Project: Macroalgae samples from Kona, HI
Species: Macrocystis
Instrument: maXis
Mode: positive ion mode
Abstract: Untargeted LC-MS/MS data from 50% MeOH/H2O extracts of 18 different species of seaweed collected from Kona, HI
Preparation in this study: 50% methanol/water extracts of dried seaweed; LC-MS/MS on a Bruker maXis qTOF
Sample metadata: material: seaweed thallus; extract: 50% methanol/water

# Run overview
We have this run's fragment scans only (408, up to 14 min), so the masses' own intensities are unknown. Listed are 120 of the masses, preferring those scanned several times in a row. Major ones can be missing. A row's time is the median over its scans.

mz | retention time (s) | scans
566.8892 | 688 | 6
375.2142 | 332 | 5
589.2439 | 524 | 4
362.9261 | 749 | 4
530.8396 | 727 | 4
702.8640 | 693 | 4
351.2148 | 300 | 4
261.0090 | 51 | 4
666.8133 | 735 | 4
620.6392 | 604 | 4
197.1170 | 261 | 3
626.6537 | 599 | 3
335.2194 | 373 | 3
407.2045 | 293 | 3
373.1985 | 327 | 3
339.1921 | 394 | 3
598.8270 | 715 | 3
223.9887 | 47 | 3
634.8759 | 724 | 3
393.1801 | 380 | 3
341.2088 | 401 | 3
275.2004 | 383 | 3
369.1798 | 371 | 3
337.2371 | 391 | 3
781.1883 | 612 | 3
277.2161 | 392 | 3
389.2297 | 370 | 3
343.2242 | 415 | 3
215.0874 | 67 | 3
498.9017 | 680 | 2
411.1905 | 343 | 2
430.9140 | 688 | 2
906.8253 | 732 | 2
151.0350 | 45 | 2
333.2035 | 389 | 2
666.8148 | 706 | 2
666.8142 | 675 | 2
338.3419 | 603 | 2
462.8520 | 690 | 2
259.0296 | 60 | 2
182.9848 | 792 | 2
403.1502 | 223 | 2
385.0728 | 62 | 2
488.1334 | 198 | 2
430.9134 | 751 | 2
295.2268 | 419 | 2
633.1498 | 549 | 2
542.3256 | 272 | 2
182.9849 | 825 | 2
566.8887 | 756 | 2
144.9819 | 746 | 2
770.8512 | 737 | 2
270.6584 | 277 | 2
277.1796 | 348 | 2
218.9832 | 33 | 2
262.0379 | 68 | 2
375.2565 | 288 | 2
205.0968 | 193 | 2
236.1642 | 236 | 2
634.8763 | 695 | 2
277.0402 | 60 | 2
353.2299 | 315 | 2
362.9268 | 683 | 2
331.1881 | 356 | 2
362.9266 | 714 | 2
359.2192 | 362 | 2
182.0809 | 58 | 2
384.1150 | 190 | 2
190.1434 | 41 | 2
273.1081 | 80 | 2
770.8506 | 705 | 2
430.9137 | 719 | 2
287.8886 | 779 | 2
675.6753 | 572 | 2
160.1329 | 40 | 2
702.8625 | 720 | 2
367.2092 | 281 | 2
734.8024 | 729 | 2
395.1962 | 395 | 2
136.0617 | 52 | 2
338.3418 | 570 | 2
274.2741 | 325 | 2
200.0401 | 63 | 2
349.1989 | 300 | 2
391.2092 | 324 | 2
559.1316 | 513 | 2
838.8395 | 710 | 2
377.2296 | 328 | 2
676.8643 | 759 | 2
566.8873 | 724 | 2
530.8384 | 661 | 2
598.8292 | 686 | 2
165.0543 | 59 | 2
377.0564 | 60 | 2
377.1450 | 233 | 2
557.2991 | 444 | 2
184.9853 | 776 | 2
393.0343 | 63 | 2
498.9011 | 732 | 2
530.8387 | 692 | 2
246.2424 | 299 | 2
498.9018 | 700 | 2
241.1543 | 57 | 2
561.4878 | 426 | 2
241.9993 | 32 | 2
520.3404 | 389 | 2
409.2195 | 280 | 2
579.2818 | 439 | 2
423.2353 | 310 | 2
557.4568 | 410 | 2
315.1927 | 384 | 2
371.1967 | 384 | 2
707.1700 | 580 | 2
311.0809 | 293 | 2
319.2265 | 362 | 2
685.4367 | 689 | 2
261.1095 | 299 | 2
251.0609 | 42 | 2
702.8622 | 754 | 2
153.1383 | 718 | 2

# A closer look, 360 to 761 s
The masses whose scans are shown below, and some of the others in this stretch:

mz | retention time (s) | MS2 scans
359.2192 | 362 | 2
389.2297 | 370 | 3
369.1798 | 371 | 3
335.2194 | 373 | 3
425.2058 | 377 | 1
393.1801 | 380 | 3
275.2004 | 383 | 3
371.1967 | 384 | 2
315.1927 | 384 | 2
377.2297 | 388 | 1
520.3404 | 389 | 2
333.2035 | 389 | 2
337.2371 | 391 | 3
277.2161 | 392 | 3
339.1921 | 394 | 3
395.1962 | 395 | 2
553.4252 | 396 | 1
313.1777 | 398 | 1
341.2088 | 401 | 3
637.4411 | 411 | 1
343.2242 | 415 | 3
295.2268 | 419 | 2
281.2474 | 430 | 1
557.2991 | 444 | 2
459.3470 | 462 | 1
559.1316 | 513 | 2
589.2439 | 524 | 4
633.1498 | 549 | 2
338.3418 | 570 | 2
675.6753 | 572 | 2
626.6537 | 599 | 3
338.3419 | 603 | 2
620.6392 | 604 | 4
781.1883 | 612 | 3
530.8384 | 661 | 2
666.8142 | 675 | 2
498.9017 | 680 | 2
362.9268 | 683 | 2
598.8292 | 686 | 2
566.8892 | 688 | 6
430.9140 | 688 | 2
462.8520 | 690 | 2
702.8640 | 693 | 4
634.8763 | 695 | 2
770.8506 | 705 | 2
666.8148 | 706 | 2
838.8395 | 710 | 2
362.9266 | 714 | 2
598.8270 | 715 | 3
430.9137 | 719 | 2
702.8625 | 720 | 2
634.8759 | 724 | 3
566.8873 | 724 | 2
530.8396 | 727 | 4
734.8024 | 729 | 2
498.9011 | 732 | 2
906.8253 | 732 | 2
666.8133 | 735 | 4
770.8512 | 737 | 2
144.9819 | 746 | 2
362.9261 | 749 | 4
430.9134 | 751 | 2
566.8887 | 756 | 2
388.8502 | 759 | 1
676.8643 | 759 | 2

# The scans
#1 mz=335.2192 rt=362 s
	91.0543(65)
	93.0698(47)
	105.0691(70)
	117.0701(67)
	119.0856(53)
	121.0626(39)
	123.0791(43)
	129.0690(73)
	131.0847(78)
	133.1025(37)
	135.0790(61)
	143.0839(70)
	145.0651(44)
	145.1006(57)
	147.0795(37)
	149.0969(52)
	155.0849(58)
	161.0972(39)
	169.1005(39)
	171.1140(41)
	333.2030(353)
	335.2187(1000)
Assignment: Ion formula probably C18H32NaO4+. (p = 0.66).
Peak assignments: 91.0543 C7H7+; 93.0698 C7H9+; 105.0691 C8H9+; 117.0701 C9H9+; 119.0856 C9H11+; 121.0626 C6H10NaO+; 129.0690 C10H9+; 131.0847 C10H11+; 145.0651 C10H9O+; 145.1006 C11H13+; 147.0795 C10H11O+; 149.0969 C10H13O+; 155.0849 C12H11+; 169.1005 C13H13+; 335.2187 C18H32NaO4+ (precursor)

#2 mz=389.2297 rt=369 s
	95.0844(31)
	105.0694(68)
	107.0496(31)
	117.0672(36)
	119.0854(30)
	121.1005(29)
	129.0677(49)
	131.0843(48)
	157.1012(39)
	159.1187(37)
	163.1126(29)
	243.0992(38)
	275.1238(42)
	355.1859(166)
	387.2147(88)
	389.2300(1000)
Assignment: Ion formula C21H34NaO5+; adduct and structure open.

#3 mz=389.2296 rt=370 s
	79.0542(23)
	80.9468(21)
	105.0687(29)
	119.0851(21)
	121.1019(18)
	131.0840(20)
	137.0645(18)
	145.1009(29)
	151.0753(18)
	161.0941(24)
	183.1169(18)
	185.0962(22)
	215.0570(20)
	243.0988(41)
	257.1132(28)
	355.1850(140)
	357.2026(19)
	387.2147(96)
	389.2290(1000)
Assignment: C21H34NaO5+; most likely C21H34O5 as [M+Na]+. No structure assigned.

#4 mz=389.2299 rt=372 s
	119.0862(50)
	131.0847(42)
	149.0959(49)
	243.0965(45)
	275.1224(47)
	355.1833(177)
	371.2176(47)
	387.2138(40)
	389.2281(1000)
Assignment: C21H34NaO5+; most likely C21H34O5 as [M+Na]+. No structure assigned.

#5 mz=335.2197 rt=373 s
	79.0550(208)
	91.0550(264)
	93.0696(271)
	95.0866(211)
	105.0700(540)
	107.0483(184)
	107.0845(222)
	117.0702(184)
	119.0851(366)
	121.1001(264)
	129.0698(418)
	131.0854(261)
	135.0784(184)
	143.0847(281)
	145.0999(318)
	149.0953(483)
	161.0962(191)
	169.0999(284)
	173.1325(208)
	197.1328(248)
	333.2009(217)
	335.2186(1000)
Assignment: By mass alone: 173.1325 C13H17+, 131.0854 C10H11+, 129.0698 C10H9+, 119.0851 C9H11+, 117.0702 C9H9+, 105.0700 C8H9+, 93.0696 C7H9+. No confident formula. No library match.

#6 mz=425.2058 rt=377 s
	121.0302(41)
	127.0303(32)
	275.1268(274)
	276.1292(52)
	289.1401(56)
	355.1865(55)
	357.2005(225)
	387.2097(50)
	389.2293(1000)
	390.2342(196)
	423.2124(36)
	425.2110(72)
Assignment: Ion formula probably C21H35ClNaO5+. (p = 0.71).
Peak assignments: 289.1401 C15H22NaO4+ (loss of C6H13ClO); 389.2293 C21H34NaO5+ (loss of HCl); 425.2110 C21H35ClNaO5+ (precursor)

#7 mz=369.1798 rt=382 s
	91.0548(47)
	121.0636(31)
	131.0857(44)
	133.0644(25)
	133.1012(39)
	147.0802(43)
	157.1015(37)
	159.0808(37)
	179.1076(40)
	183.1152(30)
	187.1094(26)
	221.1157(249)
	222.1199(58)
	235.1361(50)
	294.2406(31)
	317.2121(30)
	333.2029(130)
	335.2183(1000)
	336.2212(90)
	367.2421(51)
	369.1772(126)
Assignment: Ion formula C18H31ClNaO4+; adduct and structure open. This scan alone may not settle the call. Some main peaks are unassigned, so the spectrum may be mixed.

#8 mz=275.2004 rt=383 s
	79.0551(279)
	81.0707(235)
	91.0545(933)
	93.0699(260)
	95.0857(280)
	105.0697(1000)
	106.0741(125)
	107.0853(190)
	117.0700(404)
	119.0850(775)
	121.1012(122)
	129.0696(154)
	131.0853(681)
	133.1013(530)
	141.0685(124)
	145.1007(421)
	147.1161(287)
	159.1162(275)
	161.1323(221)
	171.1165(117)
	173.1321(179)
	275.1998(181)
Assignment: Ion formula C18H27O2+; adduct and structure open. (p = 1.00).
Peak assignments: 79.0551 C6H7+ (loss of C12H20O2); 81.0707 C6H9+ (loss of C12H18O2); 91.0545 C7H7+ (loss of C11H20O2); 93.0699 C7H9+ (loss of C11H18O2); 95.0857 C7H11+ (loss of C11H16O2); 105.0697 C8H9+ (loss of C10H18O2); 107.0853 C8H11+ (loss of C10H16O2); 117.0700 C9H9+ (loss of C9H18O2); 119.0850 C9H11+ (loss of C9H16O2); 121.1012 C9H13+ (loss of C9H14O2); 129.0696 C10H9+ (loss of C8H18O2); 131.0853 C10H11+ (loss of C8H16O2); 133.1013 C10H13+ (loss of C8H14O2); 145.1007 C11H13+ (loss of C7H14O2); 147.1161 C11H15+ (loss of C7H12O2); 159.1162 C12H15+ (loss of C6H12O2); 161.1323 C12H17+ (loss of C6H10O2); 171.1165 C13H15+ (loss of C5H12O2); 173.1321 C13H17+ (loss of C5H10O2); 275.1998 C18H27O2+ (precursor)

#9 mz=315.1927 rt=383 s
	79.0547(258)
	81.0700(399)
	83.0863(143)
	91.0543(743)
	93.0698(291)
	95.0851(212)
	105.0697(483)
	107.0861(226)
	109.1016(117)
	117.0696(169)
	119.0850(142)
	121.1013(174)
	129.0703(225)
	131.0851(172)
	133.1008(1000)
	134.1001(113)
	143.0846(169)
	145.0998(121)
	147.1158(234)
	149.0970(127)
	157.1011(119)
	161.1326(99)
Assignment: By mass alone: 161.1326 C12H17+, 133.1008 C10H13+, 131.0851 C10H11+, 121.1013 C9H13+, 119.0850 C9H11+, 117.0696 C9H9+, 109.1016 C8H13+, 105.0697 C8H9+, 95.0851 C7H11+, 93.0698 C7H9+, 91.0543 C7H7+, 81.0700 C6H9+, 79.0547 C6H7+. Commonly read as 91.0543 (benzyl or tropylium), though other structures fit. No confident formula. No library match.

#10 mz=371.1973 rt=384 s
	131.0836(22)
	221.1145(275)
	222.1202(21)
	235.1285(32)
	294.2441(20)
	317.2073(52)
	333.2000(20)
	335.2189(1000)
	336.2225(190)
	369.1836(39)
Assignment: C18H33ClNaO4+; most likely C18H33ClO4 as [M+Na]+. No structure assigned. (p = 0.84).
Possible structures for C18H33ClO4 [M+Na]+ (probability): CCCCCC(O)C(Cl)C=CC(O)CCCCCCCC(=O)O (in silico) 0.05; CCCCCC(O)C=CC(Cl)C(O)CCCCCCCC(=O)O (in silico) 0.03; CCCCCC(Cl)C(O)C=CC(O)CCCCCCCC(=O)O (in silico) 0.03; none of these 0.89
Peak assignments: 221.1145 C11H18NaO3+ (loss of C7H15ClO); 335.2189 C18H32NaO4+ (loss of HCl)

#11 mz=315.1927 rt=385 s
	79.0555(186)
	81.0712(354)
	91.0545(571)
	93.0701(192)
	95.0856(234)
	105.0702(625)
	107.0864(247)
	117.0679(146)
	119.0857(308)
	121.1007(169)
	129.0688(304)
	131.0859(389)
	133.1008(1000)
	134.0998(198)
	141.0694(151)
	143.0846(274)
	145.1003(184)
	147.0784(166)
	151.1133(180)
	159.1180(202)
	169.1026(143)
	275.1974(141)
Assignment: By mass alone: 133.1008 C10H13+, 131.0859 C10H11+, 121.1007 C9H13+, 119.0857 C9H11+, 105.0702 C8H9+, 95.0856 C7H11+, 93.0701 C7H9+, 91.0545 C7H7+. Commonly read as 91.0545 (benzyl or tropylium), though other structures fit. No confident formula. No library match.

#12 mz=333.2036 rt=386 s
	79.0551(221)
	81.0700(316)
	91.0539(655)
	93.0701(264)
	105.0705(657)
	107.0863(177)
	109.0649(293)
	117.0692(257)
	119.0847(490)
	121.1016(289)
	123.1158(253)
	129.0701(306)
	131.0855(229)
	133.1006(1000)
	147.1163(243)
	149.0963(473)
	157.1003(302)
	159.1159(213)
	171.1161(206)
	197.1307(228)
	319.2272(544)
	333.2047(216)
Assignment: Ion formula probably C18H30NaO4+. (p = 0.53).
Peak assignments: 79.0551 C6H7+; 81.0700 C6H9+; 91.0539 C7H7+; 93.0701 C7H9+; 105.0705 C8H9+; 107.0863 C8H11+; 109.0649 C7H9O+; 117.0692 C9H9+; 119.0847 C9H11+; 121.1016 C9H13+; 123.1158 C9H15+; 129.0701 C10H9+; 131.0855 C10H11+; 133.1006 C10H13+; 147.1163 C11H15+ (loss of C7H15NaO4); 149.0963 C10H13O+ (loss of C8H17NaO3); 157.1003 C12H13+; 159.1159 C12H15+; 171.1161 C13H15+; 333.2047 C18H30NaO4+ (precursor)

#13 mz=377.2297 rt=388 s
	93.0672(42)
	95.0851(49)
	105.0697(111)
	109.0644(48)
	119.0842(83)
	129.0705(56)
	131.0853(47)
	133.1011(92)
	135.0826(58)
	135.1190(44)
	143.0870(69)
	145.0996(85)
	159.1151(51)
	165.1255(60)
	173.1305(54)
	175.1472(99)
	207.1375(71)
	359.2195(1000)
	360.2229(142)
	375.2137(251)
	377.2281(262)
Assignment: C20H34NaO5+; most likely C20H34O5 as [M+Na]+. No structure assigned. (p = 0.82).
Possible structures for C20H34O5 [M+Na]+ (probability): dinoprost, CCCCCC(O)C=CC1C(O)CC(O)C1CC=CCCCC(=O)O 0.23; 6-beta-Prostaglandin I1, CCCCCC(O)C=CC1C(O)CC2OC(CCCCC(=O)O)CC21 0.11; PGD1, CCCCCC(O)C=CC1C(=O)CC(O)C1CCCCCCC(=O)O 0.08; alprostadil, CCCCCC(O)C=CC1C(O)CC(=O)C1CCCCCCC(=O)O 0.04; 11-epi-8-F2t-IsoP, CCCCCC1C(O)CC(O)C1C=CC(O)CC=CCCCC(=O)O 0.04; none of these 0.50
Peak assignments: 95.0851 C7H11+; 105.0697 C8H9+; 109.0644 C7H9O+; 129.0705 C10H9+; 131.0853 C10H11+; 133.1011 C10H13+; 165.1255 C9H18NaO+; 175.1472 C13H19+; 207.1375 C13H19O2+ (loss of C7H15NaO3); 359.2195 C20H32NaO4+ (loss of H2O); 377.2281 C20H34NaO5+ (precursor)

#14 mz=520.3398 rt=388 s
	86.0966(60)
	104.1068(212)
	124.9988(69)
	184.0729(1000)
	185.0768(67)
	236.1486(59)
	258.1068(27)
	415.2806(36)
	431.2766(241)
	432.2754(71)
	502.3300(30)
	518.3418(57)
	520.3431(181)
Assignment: Level 3: LPC 18:2 | C26H50NO7P | [M+H]+. Double-bond position and branching are not determined.
Peak assignments: 86.0966 C5H12N+; 104.1068 C5H14NO+; 124.9988 C2H6O4P+; 184.0729 C5H15NO4P+; 520.3431 C26H51NO7P+ (precursor)

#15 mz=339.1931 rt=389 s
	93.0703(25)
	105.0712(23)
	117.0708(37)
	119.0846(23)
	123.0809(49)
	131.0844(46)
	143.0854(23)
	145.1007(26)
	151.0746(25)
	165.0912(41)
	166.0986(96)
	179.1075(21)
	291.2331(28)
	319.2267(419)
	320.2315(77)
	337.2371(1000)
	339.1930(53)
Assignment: Ion formula probably C20H28NaO3+. This scan alone may not settle the call. Some main peaks are unassigned, so the spectrum may be mixed.

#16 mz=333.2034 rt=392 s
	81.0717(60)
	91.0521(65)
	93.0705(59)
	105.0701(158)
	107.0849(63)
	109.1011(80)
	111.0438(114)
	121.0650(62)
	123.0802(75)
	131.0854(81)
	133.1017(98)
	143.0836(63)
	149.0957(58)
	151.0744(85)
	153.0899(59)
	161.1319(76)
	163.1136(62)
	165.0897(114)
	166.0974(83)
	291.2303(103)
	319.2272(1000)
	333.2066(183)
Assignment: By mass alone: 166.0974 C8H12N3O+, 161.1319 C12H17+, 149.0957 C10H13O+, 131.0854 C10H11+, 123.0802 C8H11O+, 121.0650 C8H9O+, 111.0438 C6H7O2+, 109.1011 C8H13+, 107.0849 C8H11+, 105.0701 C8H9+. No confident formula. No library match.

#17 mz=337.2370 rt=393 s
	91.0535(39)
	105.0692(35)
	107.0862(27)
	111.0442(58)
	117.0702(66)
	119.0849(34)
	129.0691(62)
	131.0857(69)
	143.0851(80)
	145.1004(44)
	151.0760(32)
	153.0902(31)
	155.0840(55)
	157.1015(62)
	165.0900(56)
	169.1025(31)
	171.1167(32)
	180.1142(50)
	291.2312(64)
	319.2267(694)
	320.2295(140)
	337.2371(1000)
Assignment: Ion formula C20H33O4+; adduct and structure open. (p = 1.00).
Peak assignments: 91.0535 C7H7+; 105.0692 C8H9+; 111.0442 C6H7O2+; 117.0702 C9H9+; 119.0849 C9H11+; 129.0691 C10H9+; 131.0857 C10H11+; 143.0851 C11H11+; 145.1004 C11H13+ (loss of C9H20O4); 151.0760 C9H11O2+ (loss of C11H22O2); 153.0902 C9H13O2+ (loss of C11H20O2); 157.1015 C12H13+; 165.0900 C10H13O2+ (loss of C10H20O2); 171.1167 C13H15+; 291.2312 C19H31O2+ (loss of CH2O2); 319.2267 C20H31O3+ (loss of H2O); 337.2371 C20H33O4+ (precursor)

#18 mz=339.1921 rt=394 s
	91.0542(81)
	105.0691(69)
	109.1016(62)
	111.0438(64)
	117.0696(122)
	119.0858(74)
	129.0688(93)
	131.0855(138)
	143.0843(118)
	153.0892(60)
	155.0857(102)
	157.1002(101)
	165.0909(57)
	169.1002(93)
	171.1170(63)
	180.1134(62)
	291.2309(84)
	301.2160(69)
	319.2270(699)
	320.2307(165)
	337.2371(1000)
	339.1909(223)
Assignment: Ion formula probably C20H28NaO3+. This ion alone may not settle the call. Some main peaks are unassigned, so the spectrum may be mixed.

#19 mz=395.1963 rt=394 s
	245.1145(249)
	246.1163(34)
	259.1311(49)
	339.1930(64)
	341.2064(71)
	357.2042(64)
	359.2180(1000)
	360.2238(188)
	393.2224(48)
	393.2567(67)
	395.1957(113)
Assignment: C20H33ClNaO4+; most likely C20H33ClO4 as [M+Na]+. No structure assigned. This scan alone may not settle the call. (p = 0.89).
Possible structures for C20H33ClO4 [M+Na]+ (probability): CCCCCC=CCC(O)C=CC(Cl)C(O)CC=CCCCC(=O)O (in silico) 0.10; none of these 0.90
Peak assignments: 245.1145 C13H18NaO3+ (loss of C7H15ClO); 259.1311 C14H20NaO3+ (loss of C6H13ClO); 359.2180 C20H32NaO4+ (loss of HCl); 395.1957 C20H33ClNaO4+ (precursor)

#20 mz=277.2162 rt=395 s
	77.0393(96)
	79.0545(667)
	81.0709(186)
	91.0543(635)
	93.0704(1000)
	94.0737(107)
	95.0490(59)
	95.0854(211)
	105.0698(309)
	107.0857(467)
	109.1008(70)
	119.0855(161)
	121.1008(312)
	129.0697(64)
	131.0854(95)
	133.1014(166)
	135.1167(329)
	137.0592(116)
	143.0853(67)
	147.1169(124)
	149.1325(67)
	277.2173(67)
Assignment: Ion formula C18H29O2+; adduct and structure open. (p = 1.00). Class: Fatty Acyls.
Peak assignments: 77.0393 C6H5+; 79.0545 C6H7+ (loss of C12H22O2); 91.0543 C7H7+ (loss of C11H22O2); 93.0704 C7H9+ (loss of C11H20O2); 95.0490 C6H7O+ (loss of C12H22O); 95.0854 C7H11+ (loss of C11H18O2); 105.0698 C8H9+ (loss of C10H20O2); 107.0857 C8H11+ (loss of C10H18O2); 109.1008 C8H13+ (loss of C10H16O2); 119.0855 C9H11+ (loss of C9H18O2); 121.1008 C9H13+ (loss of C9H16O2); 129.0697 C10H9+; 131.0854 C10H11+ (loss of C8H18O2); 133.1014 C10H13+ (loss of C8H16O2); 135.1167 C10H15+ (loss of C8H14O2); 137.0592 C8H9O2+ (loss of C10H20); 143.0853 C11H11+; 147.1169 C11H15+ (loss of C7H14O2); 149.1325 C11H17+ (loss of C7H12O2); 277.2173 C18H29O2+ (precursor)

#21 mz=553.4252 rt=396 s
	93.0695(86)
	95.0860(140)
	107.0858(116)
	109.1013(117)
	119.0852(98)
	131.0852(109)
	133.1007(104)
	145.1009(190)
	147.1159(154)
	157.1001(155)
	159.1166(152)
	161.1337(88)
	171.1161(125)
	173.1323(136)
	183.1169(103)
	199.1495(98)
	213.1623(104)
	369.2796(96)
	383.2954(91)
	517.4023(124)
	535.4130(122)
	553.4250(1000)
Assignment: Ion formula probably C36H57O4+. (p = 0.69).
Peak assignments: 93.0695 C7H9+; 95.0860 C7H11+; 107.0858 C8H11+; 109.1013 C8H13+; 119.0852 C9H11+; 131.0852 C10H11+; 133.1007 C10H13+; 145.1009 C11H13+; 147.1159 C11H15+; 157.1001 C12H13+; 159.1166 C12H15+; 171.1161 C13H15+; 173.1323 C13H17+; 183.1169 C14H15+; 369.2796 C25H37O2+ (loss of C11H20O2); 383.2954 C26H39O2+ (loss of C10H18O2); 517.4023 C36H53O2+ (loss of 2 H2O); 535.4130 C36H55O3+ (loss of H2O); 553.4250 C36H57O4+ (precursor)

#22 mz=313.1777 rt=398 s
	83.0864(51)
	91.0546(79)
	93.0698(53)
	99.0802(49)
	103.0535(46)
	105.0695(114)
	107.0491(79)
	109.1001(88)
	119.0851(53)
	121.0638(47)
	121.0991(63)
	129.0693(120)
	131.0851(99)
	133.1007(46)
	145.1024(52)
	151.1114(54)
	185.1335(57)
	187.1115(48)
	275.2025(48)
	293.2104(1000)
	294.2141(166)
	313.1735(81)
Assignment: By mass alone: 151.1114 C10H15O+, 131.0851 C10H11+, 129.0693 C10H9+, 119.0851 C9H11+, 107.0491 C7H7O+, 105.0695 C8H9+, 93.0698 C7H9+, 91.0546 C7H7+. No confident formula. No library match.

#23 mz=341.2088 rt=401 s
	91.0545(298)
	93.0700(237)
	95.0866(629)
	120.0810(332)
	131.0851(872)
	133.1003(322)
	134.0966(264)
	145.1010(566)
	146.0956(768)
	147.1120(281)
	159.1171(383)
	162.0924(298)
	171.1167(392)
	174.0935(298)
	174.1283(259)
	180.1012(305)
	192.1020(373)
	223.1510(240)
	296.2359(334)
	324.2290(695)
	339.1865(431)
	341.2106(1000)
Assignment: By mass alone: 174.1283 C12H16N+, 171.1167 C13H15+, 159.1171 C12H15+, 147.1120 C6H15N2O2+, 145.1010 C11H13+, 134.0966 C9H12N+, 131.0851 C10H11+, 120.0810 C8H10N+, 93.0700 C7H9+, 91.0545 C7H7+. Commonly read as 120.0810 (phenylalanine immonium), 91.0545 (benzyl or tropylium), though other structures fit. No confident formula. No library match.

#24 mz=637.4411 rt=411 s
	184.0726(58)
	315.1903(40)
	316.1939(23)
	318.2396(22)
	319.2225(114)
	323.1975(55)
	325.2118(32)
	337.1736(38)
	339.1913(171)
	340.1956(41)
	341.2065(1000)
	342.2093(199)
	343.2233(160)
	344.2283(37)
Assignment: Ion formula probably C35H61N2O8+. (p = 0.81).
Peak assignments: 315.1903 C15H27N2O5+; 319.2225 C15H31N2O5+; 323.1975 C17H27N2O4+; 339.1913 C17H27N2O5+; 341.2065 C17H29N2O5+; 343.2233 C17H31N2O5+

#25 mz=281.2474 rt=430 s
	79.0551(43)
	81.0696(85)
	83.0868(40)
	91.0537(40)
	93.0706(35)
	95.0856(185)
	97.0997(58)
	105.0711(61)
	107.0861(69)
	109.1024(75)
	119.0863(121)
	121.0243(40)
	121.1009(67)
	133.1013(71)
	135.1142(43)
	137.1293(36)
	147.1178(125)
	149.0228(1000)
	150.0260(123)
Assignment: Ion formula probably C18H33O2+. This spectrum alone may not be enough to confirm it. Some main peaks are unassigned, so the spectrum may be mixed.

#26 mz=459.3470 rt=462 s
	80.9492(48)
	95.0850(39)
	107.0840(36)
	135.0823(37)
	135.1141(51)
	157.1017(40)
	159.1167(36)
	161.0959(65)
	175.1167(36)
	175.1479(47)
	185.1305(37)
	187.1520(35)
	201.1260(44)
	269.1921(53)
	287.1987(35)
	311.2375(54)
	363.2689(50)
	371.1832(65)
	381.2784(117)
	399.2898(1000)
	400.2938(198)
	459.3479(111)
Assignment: Candidate ion formulas, none certain: C29H47O4+ 0.54. If right, neutral C29H46O4, [M+H]+. If C29H47O4+: fragment formulas: 399.2898 C26H39O3+, 381.2784 C26H37O2+, 363.2689 C26H35O+, 311.2375 C22H31O+, 175.1479 C13H19+, 161.0959 C11H13O+. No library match.

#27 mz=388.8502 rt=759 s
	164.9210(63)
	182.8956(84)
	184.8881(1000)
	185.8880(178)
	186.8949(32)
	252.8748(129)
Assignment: Reads as inorganic or metal-containing ion. (p = 0.80)

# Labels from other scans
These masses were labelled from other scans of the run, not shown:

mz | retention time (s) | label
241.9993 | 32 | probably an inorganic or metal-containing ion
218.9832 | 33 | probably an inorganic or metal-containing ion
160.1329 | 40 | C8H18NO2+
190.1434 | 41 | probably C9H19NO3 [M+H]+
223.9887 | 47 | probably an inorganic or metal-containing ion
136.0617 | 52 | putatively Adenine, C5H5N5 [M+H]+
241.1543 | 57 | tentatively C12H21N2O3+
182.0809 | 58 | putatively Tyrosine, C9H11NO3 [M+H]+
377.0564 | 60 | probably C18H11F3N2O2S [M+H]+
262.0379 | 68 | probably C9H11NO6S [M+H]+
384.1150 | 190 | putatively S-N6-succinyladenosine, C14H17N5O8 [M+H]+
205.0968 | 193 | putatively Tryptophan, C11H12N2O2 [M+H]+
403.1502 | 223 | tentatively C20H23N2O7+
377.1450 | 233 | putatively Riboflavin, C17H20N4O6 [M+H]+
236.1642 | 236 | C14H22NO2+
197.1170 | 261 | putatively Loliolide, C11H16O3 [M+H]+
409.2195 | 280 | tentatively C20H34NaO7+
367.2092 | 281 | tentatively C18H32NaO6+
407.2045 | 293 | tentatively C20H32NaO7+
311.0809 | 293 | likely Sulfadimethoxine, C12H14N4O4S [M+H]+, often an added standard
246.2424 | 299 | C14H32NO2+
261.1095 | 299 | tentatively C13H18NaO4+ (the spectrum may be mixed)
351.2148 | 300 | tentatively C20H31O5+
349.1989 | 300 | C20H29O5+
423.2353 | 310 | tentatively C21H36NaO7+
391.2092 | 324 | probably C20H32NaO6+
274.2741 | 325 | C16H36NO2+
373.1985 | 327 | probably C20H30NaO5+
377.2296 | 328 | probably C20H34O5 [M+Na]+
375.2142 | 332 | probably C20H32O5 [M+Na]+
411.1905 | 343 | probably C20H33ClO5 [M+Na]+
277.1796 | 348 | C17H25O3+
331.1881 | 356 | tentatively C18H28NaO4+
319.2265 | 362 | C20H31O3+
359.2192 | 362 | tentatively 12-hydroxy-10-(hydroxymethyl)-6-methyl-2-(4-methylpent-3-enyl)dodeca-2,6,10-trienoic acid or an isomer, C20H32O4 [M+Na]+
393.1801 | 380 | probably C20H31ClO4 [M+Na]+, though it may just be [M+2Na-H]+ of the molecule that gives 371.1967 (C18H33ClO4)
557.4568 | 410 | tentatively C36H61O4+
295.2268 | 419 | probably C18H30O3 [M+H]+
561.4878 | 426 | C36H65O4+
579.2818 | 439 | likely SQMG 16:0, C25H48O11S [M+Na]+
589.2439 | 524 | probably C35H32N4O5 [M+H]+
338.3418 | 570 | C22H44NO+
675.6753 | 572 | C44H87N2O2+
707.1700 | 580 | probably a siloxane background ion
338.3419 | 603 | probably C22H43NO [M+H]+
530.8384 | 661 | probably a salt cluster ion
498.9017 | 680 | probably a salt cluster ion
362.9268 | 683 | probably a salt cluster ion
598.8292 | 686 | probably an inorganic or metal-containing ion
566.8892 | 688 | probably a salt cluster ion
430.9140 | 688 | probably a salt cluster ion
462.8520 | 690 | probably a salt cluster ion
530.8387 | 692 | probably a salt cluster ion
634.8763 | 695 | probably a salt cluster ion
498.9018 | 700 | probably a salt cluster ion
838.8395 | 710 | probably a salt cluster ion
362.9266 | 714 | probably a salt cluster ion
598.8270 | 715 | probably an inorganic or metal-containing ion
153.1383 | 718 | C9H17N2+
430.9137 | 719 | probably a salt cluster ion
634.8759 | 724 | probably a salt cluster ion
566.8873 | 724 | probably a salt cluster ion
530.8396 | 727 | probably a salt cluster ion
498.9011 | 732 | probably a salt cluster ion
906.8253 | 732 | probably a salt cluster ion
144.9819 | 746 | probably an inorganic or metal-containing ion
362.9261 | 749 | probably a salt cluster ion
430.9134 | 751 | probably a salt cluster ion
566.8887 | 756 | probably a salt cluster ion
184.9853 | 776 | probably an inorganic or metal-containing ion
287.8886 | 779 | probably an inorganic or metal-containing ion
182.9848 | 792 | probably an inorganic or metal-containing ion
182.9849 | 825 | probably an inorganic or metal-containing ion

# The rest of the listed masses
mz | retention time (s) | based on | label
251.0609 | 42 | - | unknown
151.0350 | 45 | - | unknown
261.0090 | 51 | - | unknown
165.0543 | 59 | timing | probably [M+H-NH3]+ of the molecule that gives 182.0809 (putatively Tyrosine)
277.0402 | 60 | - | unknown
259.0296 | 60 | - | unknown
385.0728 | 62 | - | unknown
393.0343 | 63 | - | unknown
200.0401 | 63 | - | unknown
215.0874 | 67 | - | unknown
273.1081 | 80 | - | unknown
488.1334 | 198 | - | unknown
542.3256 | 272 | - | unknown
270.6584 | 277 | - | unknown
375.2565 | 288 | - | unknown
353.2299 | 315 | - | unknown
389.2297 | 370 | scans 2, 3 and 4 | probably C21H34O5 [M+Na]+
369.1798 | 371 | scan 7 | probably C18H31ClNaO4+ (the spectrum may be mixed)
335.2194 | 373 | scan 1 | tentatively C18H32NaO4+
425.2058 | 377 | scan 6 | tentatively C21H35ClNaO5+
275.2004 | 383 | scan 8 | C18H27O2+
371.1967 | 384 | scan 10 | probably C18H33ClO4 [M+Na]+
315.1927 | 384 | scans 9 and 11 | unknown
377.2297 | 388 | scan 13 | probably C20H34O5 [M+Na]+
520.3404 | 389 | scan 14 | LPC 18:2, C26H50NO7P [M+H]+
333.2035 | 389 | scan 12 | tentatively C18H30NaO4+
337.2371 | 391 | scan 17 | C20H33O4+
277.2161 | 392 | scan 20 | C18H29O2+
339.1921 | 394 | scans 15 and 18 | tentatively C20H28NaO3+ (the spectrum may be mixed)
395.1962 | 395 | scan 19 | probably C20H33ClO4 [M+Na]+
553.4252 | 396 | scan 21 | tentatively C36H57O4+
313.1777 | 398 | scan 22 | unknown
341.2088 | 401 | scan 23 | unknown
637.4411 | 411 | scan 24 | tentatively C35H61N2O8+
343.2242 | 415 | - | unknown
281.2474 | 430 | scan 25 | tentatively C18H33O2+ (the spectrum may be mixed)
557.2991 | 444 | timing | probably [M+H]+ of the molecule that gives 579.2818 (likely SQMG 16:0)
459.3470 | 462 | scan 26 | unknown
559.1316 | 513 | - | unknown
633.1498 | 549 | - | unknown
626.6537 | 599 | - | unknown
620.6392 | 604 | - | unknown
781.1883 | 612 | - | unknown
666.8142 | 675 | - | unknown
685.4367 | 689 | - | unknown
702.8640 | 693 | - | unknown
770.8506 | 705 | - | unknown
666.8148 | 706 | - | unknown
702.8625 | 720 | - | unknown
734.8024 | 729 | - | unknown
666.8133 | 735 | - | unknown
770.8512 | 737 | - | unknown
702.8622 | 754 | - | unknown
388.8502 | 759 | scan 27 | probably an inorganic or metal-containing ion
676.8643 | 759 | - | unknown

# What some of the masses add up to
- At 58 s, 2 masses probably come from one molecule, putatively Tyrosine (C9H11NO3): 182.0809 [M+H]+ and 165.0543 [M+H-NH3]+.
- At 439 s, 2 masses probably come from one molecule, likely SQMG 16:0 (C25H48O11S): 579.2818 [M+Na]+ and 557.2991 [M+H]+.